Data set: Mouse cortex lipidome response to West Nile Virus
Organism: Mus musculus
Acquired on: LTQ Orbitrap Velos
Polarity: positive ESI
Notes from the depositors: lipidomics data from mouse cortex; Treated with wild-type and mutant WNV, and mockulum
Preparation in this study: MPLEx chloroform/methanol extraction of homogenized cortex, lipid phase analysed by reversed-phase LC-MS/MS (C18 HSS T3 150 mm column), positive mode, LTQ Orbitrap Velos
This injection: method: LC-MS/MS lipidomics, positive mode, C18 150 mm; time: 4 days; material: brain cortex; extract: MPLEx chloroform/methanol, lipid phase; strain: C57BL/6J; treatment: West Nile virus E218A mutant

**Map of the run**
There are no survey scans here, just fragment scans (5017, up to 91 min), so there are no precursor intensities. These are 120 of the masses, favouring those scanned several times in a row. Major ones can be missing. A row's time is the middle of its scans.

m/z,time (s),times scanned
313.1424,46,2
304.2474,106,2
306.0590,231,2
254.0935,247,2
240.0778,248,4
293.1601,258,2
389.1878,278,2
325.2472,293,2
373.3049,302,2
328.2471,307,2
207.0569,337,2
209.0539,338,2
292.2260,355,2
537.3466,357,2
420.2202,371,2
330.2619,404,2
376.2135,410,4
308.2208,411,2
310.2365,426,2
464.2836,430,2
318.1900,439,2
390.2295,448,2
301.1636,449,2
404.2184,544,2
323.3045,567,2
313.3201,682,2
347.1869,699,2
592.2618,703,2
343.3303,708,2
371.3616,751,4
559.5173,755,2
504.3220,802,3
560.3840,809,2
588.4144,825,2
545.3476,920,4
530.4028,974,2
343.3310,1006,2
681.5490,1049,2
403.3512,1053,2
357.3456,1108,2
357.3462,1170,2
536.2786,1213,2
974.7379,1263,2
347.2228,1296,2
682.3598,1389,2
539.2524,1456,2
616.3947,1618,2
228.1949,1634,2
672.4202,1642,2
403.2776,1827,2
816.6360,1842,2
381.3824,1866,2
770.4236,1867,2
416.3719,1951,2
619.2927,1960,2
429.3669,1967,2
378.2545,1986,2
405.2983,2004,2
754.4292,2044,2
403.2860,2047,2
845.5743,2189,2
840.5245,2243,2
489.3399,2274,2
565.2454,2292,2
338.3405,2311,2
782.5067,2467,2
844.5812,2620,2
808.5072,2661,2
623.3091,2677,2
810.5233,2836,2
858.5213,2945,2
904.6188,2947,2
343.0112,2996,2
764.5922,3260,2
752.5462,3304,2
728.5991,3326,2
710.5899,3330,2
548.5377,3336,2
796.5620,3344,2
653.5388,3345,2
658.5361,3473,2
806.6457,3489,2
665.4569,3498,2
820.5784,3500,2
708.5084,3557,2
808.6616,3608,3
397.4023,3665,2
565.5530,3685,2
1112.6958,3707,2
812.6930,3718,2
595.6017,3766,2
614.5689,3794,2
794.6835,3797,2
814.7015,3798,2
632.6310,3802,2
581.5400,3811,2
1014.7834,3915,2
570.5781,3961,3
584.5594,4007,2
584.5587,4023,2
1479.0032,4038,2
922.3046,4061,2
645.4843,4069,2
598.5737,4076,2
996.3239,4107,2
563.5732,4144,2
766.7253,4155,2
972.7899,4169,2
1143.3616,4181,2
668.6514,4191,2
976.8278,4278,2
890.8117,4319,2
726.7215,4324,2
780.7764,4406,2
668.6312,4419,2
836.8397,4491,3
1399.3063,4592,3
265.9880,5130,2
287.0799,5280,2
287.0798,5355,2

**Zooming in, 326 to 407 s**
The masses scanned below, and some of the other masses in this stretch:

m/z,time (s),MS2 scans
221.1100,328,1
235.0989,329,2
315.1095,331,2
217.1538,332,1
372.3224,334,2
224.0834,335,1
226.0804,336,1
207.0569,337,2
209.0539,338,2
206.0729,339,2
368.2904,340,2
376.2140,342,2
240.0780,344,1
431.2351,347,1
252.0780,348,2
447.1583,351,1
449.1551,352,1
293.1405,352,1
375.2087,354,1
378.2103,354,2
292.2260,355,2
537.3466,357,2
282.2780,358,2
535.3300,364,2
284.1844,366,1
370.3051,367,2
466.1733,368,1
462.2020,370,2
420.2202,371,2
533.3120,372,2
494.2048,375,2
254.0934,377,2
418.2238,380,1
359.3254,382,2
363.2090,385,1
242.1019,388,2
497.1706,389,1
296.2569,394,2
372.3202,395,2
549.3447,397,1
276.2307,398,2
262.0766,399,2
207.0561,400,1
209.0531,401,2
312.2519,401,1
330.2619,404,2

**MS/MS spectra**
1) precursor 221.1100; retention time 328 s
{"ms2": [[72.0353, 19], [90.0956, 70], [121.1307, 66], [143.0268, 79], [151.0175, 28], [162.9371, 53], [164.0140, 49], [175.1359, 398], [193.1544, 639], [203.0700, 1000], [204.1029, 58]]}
Ion formula probably C12H17N2S+. Some main peaks are unassigned, so the spectrum may be mixed.

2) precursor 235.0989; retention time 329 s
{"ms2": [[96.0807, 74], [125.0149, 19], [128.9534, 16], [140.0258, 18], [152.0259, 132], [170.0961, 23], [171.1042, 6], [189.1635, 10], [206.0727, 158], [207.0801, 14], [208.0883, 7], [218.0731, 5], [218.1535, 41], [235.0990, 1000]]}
Formula candidates: C13H16ClN2+ 0.82. If right, neutral C13H15ClN2, [M+H]+. Assuming C13H16ClN2+: assigned ions: 208.0883 C12H15ClN+, 206.0727 C12H13ClN+, 170.0961 C12H12N+, 152.0259 C8H7ClN+, 140.0258 C7H7ClN+, 125.0149 C7H6Cl+, 96.0807 C6H10N+. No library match.

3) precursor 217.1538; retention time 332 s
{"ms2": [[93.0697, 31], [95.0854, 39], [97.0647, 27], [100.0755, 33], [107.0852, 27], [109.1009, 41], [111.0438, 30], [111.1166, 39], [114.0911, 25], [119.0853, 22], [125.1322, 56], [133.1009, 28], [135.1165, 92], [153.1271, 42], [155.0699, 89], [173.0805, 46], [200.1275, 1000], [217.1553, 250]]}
Ion formula probably C10H21N2O3+. This scan alone may not settle the call.
Assigned peaks: 109.1009 C8H13+ loss of C2H8N2O3; 125.1322 C9H17+ loss of CH4N2O3; 200.1275 C10H18NO3+ loss of NH3; 217.1553 C10H21N2O3+ (precursor)

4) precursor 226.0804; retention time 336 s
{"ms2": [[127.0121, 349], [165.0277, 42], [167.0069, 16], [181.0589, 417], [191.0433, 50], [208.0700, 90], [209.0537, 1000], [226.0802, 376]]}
Losses from the precursor: NH3 to 209.0537, CH3NO to 181.0589. No formula scored well. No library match.

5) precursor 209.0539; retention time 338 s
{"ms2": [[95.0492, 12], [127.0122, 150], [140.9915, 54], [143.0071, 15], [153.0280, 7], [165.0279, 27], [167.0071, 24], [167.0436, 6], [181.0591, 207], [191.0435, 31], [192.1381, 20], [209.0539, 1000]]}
Losses from the precursor: H2O to 191.0435, CO to 181.0591, C3H6 to 167.0071, C5H8 to 140.9915. Formula candidates: C9H12ClF2O+ 0.88. Assuming C9H12ClF2O+: peaks explained: 191.0435 C9H10ClF2+, 181.0591 C8H12ClF2+, 167.0071 C6H6ClF2O+, 165.0279 C7H8ClF2+, 143.0071 C4H6ClF2O+, 140.9915 C4H4ClF2O+, 127.0122 C4H6ClF2+, 95.0492 C6H7O+. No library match.

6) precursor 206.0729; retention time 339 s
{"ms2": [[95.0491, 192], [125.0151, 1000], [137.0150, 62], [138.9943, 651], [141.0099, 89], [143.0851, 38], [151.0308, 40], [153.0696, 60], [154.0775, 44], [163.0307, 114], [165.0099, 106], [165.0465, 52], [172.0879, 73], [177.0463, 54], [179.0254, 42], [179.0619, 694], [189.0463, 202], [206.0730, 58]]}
[M+H-H2O]+ of C12H14ClNO, probably Norketamine, NC1(c2ccccc2Cl)CCCCC1=O. Likely class: Benzene and substituted derivatives.
Assigned peaks: 125.0151 C7H6Cl+ chlorobenzyl; 137.0150 C8H6Cl+ loss of C4H7N; 163.0307 C10H8Cl+ loss of C2H5N; 165.0465 C10H10Cl+ loss of C2H3N; 177.0463 C11H10Cl+ loss of CH3N; 179.0619 C11H12Cl+ loss of HCN; 189.0463 C12H10Cl+ loss of NH3; 206.0730 C12H13ClN+ (precursor)
Chance of each structure for C12H14ClNO [M+H-H2O]+: 0.84 Norketamine, NC1(c2ccccc2Cl)CCCCC1=O; 0.16 something else

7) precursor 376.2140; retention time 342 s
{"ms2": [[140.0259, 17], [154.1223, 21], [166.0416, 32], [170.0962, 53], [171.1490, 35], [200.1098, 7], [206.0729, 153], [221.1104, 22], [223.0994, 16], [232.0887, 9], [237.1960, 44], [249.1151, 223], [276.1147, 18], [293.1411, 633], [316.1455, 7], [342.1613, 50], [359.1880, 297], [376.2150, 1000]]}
Likely formula C21H30ClN3O ([M+H]+, ion C21H31ClN3O+).
Assigned peaks: 166.0416 C9H9ClN+; 170.0962 C12H12N+; 171.1490 C9H19N2O+; 206.0729 C12H13ClN+ loss of C9H18N2O; 237.1960 C14H25N2O+ loss of C7H6ClN; 249.1151 C14H18ClN2+ loss of C7H13NO; 293.1411 C16H22ClN2O+ loss of C5H9N; 359.1880 C21H28ClN2O+ loss of NH3; 376.2150 C21H31ClN3O+ (precursor)

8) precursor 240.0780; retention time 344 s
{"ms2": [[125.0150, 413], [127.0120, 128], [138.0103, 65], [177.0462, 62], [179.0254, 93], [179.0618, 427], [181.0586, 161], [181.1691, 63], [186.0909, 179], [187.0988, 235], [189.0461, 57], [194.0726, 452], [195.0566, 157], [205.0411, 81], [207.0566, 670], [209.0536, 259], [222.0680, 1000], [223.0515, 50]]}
Composition C12H15ClNO2+; not identified further. Likely class: Benzene and substituted derivatives.
Assigned peaks: 125.0150 C7H6Cl+ loss of C5H9NO2; 138.0103 C7H5ClN+ loss of C5H10O2; 177.0462 C11H10Cl+ loss of CH5NO2; 179.0254 C10H8ClO+ loss of C2H7NO; 179.0618 C11H12Cl+ loss of CH3NO2; 186.0909 C12H12NO+; 187.0988 C12H13NO+•; 194.0726 C11H13ClN+ loss of CH2O2; 195.0566 C11H12ClO+ loss of CH3NO; 205.0411 C12H10ClO+ loss of H2O + NH3; 222.0680 C12H13ClNO+ loss of H2O; 223.0515 C12H12ClO2+ loss of NH3

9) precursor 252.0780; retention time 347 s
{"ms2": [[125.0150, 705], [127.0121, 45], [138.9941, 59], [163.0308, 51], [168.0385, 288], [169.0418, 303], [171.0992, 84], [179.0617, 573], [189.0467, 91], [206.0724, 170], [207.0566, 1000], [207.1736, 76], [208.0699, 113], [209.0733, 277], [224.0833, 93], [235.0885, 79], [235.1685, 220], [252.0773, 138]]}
Likely formula C13H14ClNO2 ([M+H]+, ion C13H15ClNO2+). Likely class: Benzene and substituted derivatives.
Assigned peaks: 125.0150 C7H6Cl+ loss of C6H9NO2; 138.9941 C7H4ClO+ loss of C6H11NO; 163.0308 C10H8Cl+ loss of C3H7NO2; 169.0418 C9H10ClO+ loss of C4H5NO; 179.0617 C11H12Cl+ loss of C2H3NO2; 189.0467 C12H10Cl+ loss of CH5NO2; 206.0724 C12H13ClN+ loss of CH2O2; 207.0566 C12H12ClO+ loss of CH3NO; 209.0733 C12H14ClO+ loss of HNCO; 224.0833 C12H15ClNO+ loss of CO; 252.0773 C13H15ClNO2+ (precursor)
Chance of each structure for C13H14ClNO2 [M+H]+: 0.20 N-[(1S)-1-(2-chlorophenyl)-2-oxocyclohexyl]formamide, O=CNC1(c2ccccc2Cl)CCCCC1=O (in silico); 0.80 something else

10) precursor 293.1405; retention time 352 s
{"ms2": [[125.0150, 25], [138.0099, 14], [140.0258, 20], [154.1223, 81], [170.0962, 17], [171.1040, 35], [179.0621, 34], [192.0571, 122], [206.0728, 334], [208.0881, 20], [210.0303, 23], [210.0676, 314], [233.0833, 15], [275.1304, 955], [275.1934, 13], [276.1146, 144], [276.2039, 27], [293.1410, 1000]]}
Likely formula C16H21ClN2O ([M+H]+, ion C16H22ClN2O+).
Assigned peaks: 154.1223 C9H16NO+ loss of C7H6ClN; 192.0571 C11H11ClN+ loss of C5H11NO; 206.0728 C12H13ClN+ loss of C4H9NO; 210.0676 C11H13ClNO+ loss of C5H9N; 275.1304 C16H20ClN2+ loss of H2O; 276.1146 C16H19ClNO+ loss of NH3; 293.1410 C16H22ClN2O+ (precursor)

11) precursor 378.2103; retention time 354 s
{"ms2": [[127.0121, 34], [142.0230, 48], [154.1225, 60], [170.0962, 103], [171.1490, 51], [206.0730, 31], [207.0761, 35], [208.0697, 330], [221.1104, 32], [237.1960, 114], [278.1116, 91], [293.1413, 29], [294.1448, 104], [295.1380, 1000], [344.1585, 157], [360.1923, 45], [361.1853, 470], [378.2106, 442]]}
Losses from the precursor: NH3 to 361.1853. Low-mass fragments fit 171.1490 C9H19N2O+, 170.0962 C12H12N+, 154.1225 C9H16NO+. Formula candidates: C16H29N5NaO4+ 0.11. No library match.

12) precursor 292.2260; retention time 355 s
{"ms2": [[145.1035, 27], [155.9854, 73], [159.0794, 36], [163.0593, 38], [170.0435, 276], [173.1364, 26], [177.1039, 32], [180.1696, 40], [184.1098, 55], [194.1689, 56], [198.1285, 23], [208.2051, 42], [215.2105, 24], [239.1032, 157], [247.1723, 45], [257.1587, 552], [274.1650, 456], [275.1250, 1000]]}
Ion formula probably C18H30NO2+. Some main peaks are unassigned, so the spectrum may be mixed.

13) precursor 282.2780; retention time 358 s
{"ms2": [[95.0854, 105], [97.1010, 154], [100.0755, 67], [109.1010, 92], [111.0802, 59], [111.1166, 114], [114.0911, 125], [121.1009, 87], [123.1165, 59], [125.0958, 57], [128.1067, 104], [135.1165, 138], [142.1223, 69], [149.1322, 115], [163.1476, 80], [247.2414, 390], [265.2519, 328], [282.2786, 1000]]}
Tentatively the lipid FA 18:1 amide (C18H35NO, [M+H]+).
Assigned peaks: 95.0854 C7H11+ loss of C11H25NO; 97.1010 C7H13+ loss of C11H23NO; 100.0755 C5H10NO+ loss of C13H26; 109.1010 C8H13+ loss of C10H23NO; 111.0802 C7H11O+ loss of C11H25N; 111.1166 C8H15+ loss of C10H21NO; 114.0911 C6H12NO+ loss of C12H24; 121.1009 C9H13+; 123.1165 C9H15+ loss of C9H21NO; 125.0958 C8H13O+ loss of C10H23N; 128.1067 C7H14NO+ loss of C11H22; 135.1165 C10H15+; 142.1223 C8H16NO+ loss of C10H20; 149.1322 C11H17+; 247.2414 C18H31+ loss of H2O + NH3; 265.2519 C18H33O+ loss of NH3; 282.2786 C18H36NO+ (precursor)

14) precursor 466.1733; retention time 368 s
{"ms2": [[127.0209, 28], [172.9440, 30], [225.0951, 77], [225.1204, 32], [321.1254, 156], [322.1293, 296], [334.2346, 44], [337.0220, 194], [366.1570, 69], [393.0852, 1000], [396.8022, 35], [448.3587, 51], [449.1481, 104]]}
Losses from the precursor: NH3 to 449.1481. Formula candidates: C19H34NO8P2+ 0.20. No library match.

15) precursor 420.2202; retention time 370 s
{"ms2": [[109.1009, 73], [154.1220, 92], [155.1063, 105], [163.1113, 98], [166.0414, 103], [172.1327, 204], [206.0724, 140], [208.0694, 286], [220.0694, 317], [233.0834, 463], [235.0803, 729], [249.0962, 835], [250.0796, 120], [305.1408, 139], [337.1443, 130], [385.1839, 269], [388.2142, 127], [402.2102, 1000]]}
Losses from the precursor: H2O to 402.2102, H2O + NH3 to 385.1839. Low-mass fragments fit 163.1113 C11H15O+, 155.1063 C9H15O2+, 109.1009 C8H13+. No formula scored well. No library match.

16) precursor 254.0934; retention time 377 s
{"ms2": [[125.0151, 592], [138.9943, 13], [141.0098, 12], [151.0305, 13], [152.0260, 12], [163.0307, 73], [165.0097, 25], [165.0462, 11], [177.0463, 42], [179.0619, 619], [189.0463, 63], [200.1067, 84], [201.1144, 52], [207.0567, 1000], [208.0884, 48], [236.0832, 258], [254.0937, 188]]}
Tentatively 2-(2-chlorophenyl)-2-[hydroxy(methyl)amino]cyclohexan-1-one, CN(O)C1(c2ccccc2Cl)CCCCC1=O (C13H16ClNO2, [M+H]+). Likely class: Benzene and substituted derivatives.
Assigned peaks: 125.0151 C7H6Cl+ loss of C6H11NO2; 163.0307 C10H8Cl+ loss of C3H9NO2; 177.0463 C11H10Cl+ loss of C2H7NO2; 179.0619 C11H12Cl+ loss of C2H5NO2; 189.0463 C12H10Cl+; 200.1067 C13H14NO+; 207.0567 C12H12ClO+ loss of CH5NO; 208.0884 C12H15ClN+ loss of CH2O2; 236.0832 C13H15ClNO+ loss of H2O; 254.0937 C13H17ClNO2+ (precursor)
Chance of each structure for C13H16ClNO2 [M+H]+: 0.56 2-(2-chlorophenyl)-2-[hydroxy(methyl)amino]cyclohexan-1-one, CN(O)C1(c2ccccc2Cl)CCCCC1=O; 0.14 Cyclohexanone, 2-(2-chlorophenyl)-6-hydroxy-2-(methylamino), CNC1(c2ccccc2Cl)CCCC(O)C1=O; 0.30 something else

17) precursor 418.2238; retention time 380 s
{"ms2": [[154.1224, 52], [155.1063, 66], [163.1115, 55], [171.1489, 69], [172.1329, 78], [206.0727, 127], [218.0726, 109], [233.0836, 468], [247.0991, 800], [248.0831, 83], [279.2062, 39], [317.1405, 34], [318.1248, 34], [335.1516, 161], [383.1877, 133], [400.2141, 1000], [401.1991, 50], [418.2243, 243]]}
Likely formula C23H32ClN3O2 ([M+H]+, ion C23H33ClN3O2+).
Assigned peaks: 154.1224 C9H16NO+; 155.1063 C9H15O2+; 163.1115 C11H15O+; 171.1489 C9H19N2O+; 172.1329 C9H18NO2+; 206.0727 C12H13ClN+; 218.0726 C13H13ClN+; 233.0836 C13H14ClN2+ loss of C10H19NO2; 247.0991 C14H16ClN2+ loss of C9H17NO2; 248.0831 C14H15ClNO+ loss of C9H18N2O; 335.1516 C18H24ClN2O2+ loss of C5H9N; 383.1877 C23H28ClN2O+ loss of H2O + NH3; 400.2141 C23H31ClN3O+ loss of H2O; 401.1991 C23H30ClN2O2+ loss of NH3; 418.2243 C23H33ClN3O2+ (precursor)

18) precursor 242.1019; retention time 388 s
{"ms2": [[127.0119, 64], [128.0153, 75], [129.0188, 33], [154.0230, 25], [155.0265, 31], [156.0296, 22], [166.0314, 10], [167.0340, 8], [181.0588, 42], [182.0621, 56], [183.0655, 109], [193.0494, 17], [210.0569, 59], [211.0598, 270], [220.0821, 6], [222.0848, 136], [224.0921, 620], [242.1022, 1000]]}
Ion formula probably C11H16NO5+. This scan alone may not settle the call.
Assigned peaks: 183.0655 C9H11O4+ loss of C2H5NO; 211.0598 C10H11O5+ loss of CH5N; 224.0921 C11H14NO4+ loss of H2O; 242.1022 C11H16NO5+ (precursor)

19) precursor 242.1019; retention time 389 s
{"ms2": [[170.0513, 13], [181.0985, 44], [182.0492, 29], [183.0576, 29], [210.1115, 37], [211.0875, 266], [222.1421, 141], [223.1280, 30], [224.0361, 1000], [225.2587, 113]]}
Ion formula probably C11H16NO5+. This scan alone may not settle the call. Some main peaks are unassigned, so the spectrum may be mixed.

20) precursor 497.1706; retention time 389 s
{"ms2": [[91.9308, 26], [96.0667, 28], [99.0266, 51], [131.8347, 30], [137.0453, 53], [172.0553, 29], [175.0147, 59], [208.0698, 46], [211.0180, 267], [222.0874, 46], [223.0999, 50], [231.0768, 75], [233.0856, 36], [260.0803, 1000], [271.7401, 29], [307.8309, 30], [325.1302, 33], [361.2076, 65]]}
[2M+Na]+ of C13H16ClNO, probably Ketamine, CNC1(c2ccccc2Cl)CCCCC1=O. Likely class: Benzene and substituted derivatives. Another ion of the same compound would help confirm this.
Assigned peaks: 223.0999 C12H16ClN2+; 231.0768 C15H12NaO+; 260.0803 C13H16ClNNaO+

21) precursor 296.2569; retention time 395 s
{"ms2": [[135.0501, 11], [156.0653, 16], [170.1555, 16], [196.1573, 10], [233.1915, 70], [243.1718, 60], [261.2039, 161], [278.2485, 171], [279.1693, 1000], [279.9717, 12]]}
Composition C18H34NO2+; not identified further. This scan alone may not settle the call. Some main peaks are unassigned, so the spectrum may be mixed.

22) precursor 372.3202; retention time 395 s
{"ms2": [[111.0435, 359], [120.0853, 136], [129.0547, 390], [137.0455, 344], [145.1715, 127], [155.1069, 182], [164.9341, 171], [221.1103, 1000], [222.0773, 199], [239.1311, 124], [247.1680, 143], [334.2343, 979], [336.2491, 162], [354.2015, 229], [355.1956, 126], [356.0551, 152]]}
Low-mass fragments fit 155.1069 C9H15O2+, 137.0455 C5H5N4O+, 129.0547 C6H9O3+. No formula scored well. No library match.

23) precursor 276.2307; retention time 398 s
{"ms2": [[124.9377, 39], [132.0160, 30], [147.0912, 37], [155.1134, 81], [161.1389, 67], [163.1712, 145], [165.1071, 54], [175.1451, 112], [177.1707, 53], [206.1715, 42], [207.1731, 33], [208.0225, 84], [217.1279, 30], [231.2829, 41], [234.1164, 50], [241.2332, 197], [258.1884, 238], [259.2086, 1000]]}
Composition C18H30NO+; not identified further. This scan alone may not settle the call. Some main peaks are unassigned, so the spectrum may be mixed.

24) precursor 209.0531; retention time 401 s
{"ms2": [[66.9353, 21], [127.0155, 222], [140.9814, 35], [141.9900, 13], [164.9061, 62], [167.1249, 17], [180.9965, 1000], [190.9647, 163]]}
Ion formula probably C12H12ClO+. The selected precursor is its M+2 isotope peak.

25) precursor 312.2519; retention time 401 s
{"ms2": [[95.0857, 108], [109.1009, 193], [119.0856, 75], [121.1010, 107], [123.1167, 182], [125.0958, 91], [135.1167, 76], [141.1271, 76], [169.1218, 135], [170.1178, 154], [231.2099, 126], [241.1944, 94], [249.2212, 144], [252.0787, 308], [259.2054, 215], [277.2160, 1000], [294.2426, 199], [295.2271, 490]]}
Composition C18H34NO3+; not identified further.
Assigned peaks: 95.0857 C7H11+; 109.1009 C8H13+; 119.0856 C9H11+; 121.1010 C9H13+ loss of C9H21NO3; 123.1167 C9H15+ loss of C9H19NO3; 125.0958 C8H13O+ loss of C10H21NO2; 135.1167 C10H15+ loss of C8H19NO3; 141.1271 C9H17O+ loss of C9H17NO2; 169.1218 C10H17O2+ loss of C8H17NO; 170.1178 C9H16NO2+ loss of C9H18O; 231.2099 C17H27+; 241.1944 C18H25+; 249.2212 C17H29O+ loss of CH5NO2; 259.2054 C18H27O+ loss of 2 H2O + NH3; 277.2160 C18H29O2+ loss of H2O + NH3; 294.2426 C18H32NO2+ loss of H2O; 295.2271 C18H31O3+ loss of NH3

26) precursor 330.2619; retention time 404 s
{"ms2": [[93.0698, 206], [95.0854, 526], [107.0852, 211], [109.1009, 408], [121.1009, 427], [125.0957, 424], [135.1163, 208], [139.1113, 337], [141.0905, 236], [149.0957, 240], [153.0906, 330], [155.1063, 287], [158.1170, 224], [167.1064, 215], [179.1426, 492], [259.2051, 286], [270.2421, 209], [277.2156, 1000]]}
Composition C18H36NO4+; not identified further.
Assigned peaks: 93.0698 C7H9+; 95.0854 C7H11+; 107.0852 C8H11+; 109.1009 C8H13+; 121.1009 C9H13+; 125.0957 C8H13O+; 135.1163 C10H15+; 139.1113 C9H15O+ loss of C9H21NO3; 141.0905 C8H13O2+ loss of C10H23NO2; 149.0957 C10H13O+; 153.0906 C9H13O2+; 155.1063 C9H15O2+ loss of C9H21NO2; 158.1170 C8H16NO2+ loss of C10H20O2; 167.1064 C10H15O2+; 179.1426 C12H19O+; 259.2051 C18H27O+; 270.2421 C16H32NO2+ loss of C2H4O2; 277.2156 C18H29O2+ loss of 2 H2O + NH3

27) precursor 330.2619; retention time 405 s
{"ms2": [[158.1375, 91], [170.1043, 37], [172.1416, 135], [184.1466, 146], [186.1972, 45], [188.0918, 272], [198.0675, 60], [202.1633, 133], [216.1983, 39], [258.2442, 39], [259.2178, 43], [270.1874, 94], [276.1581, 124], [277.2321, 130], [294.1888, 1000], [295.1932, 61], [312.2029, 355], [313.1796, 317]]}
Ion formula probably C18H36NO4+. Some main peaks are unassigned, so the spectrum may be mixed.

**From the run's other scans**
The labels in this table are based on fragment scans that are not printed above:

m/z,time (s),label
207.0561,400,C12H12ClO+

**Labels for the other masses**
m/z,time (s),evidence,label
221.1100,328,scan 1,tentatively C12H17N2S+ (the spectrum may be mixed)
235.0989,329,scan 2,unknown
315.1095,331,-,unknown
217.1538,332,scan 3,tentatively C10H21N2O3+
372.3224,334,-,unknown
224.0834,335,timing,probably [M+H]+ of the molecule that gives 206.0729 (likely Norketamine)
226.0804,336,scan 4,unknown
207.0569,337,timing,probably [M+H-NH3]+ of the molecule that gives 206.0729 (likely Norketamine)
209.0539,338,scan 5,unknown
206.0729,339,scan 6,"likely Norketamine, C12H14ClNO [M+H-H2O]+"
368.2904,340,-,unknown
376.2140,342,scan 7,probably C21H30ClN3O [M+H]+
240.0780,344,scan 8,C12H15ClNO2+
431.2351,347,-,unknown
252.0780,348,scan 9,probably C13H14ClNO2 [M+H]+
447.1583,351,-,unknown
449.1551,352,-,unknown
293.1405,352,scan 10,probably C16H21ClN2O [M+H]+
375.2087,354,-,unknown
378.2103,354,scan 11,unknown
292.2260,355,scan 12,tentatively C18H30NO2+ (the spectrum may be mixed)
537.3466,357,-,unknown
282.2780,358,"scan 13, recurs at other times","tentatively FA 18:1 amide, C18H35NO [M+H]+, usually a lab contaminant (perhaps background, or a peak's tail)"
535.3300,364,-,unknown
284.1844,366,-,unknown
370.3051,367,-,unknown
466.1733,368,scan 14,unknown
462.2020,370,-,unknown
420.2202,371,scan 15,unknown
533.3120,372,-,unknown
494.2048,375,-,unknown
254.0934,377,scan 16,"tentatively 2-(2-chlorophenyl)-2-[hydroxy(methyl)amino]cyclohexan-1-one, C13H16ClNO2 [M+H]+"
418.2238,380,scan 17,probably C23H32ClN3O2 [M+H]+
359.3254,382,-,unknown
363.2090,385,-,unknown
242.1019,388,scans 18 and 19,tentatively C11H16NO5+
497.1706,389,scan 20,"likely Ketamine, C13H16ClNO [2M+Na]+"
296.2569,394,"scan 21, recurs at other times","probably C18H34NO2+ (the spectrum may be mixed) (perhaps background, or a peak's tail)"
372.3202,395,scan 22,unknown
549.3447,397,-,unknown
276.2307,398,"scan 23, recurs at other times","probably C18H30NO+ (the spectrum may be mixed) (perhaps background, or a peak's tail)"
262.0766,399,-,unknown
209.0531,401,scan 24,perhaps an isotope peak of C12H12ClO+
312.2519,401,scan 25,C18H34NO3+
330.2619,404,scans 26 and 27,C18H36NO4+

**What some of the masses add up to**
- At 339 s, 3 masses probably come from one molecule, likely Norketamine (C12H14ClNO): 206.0729 [M+H-H2O]+, 224.0834 [M+H]+ and 207.0569 [M+H-NH3]+.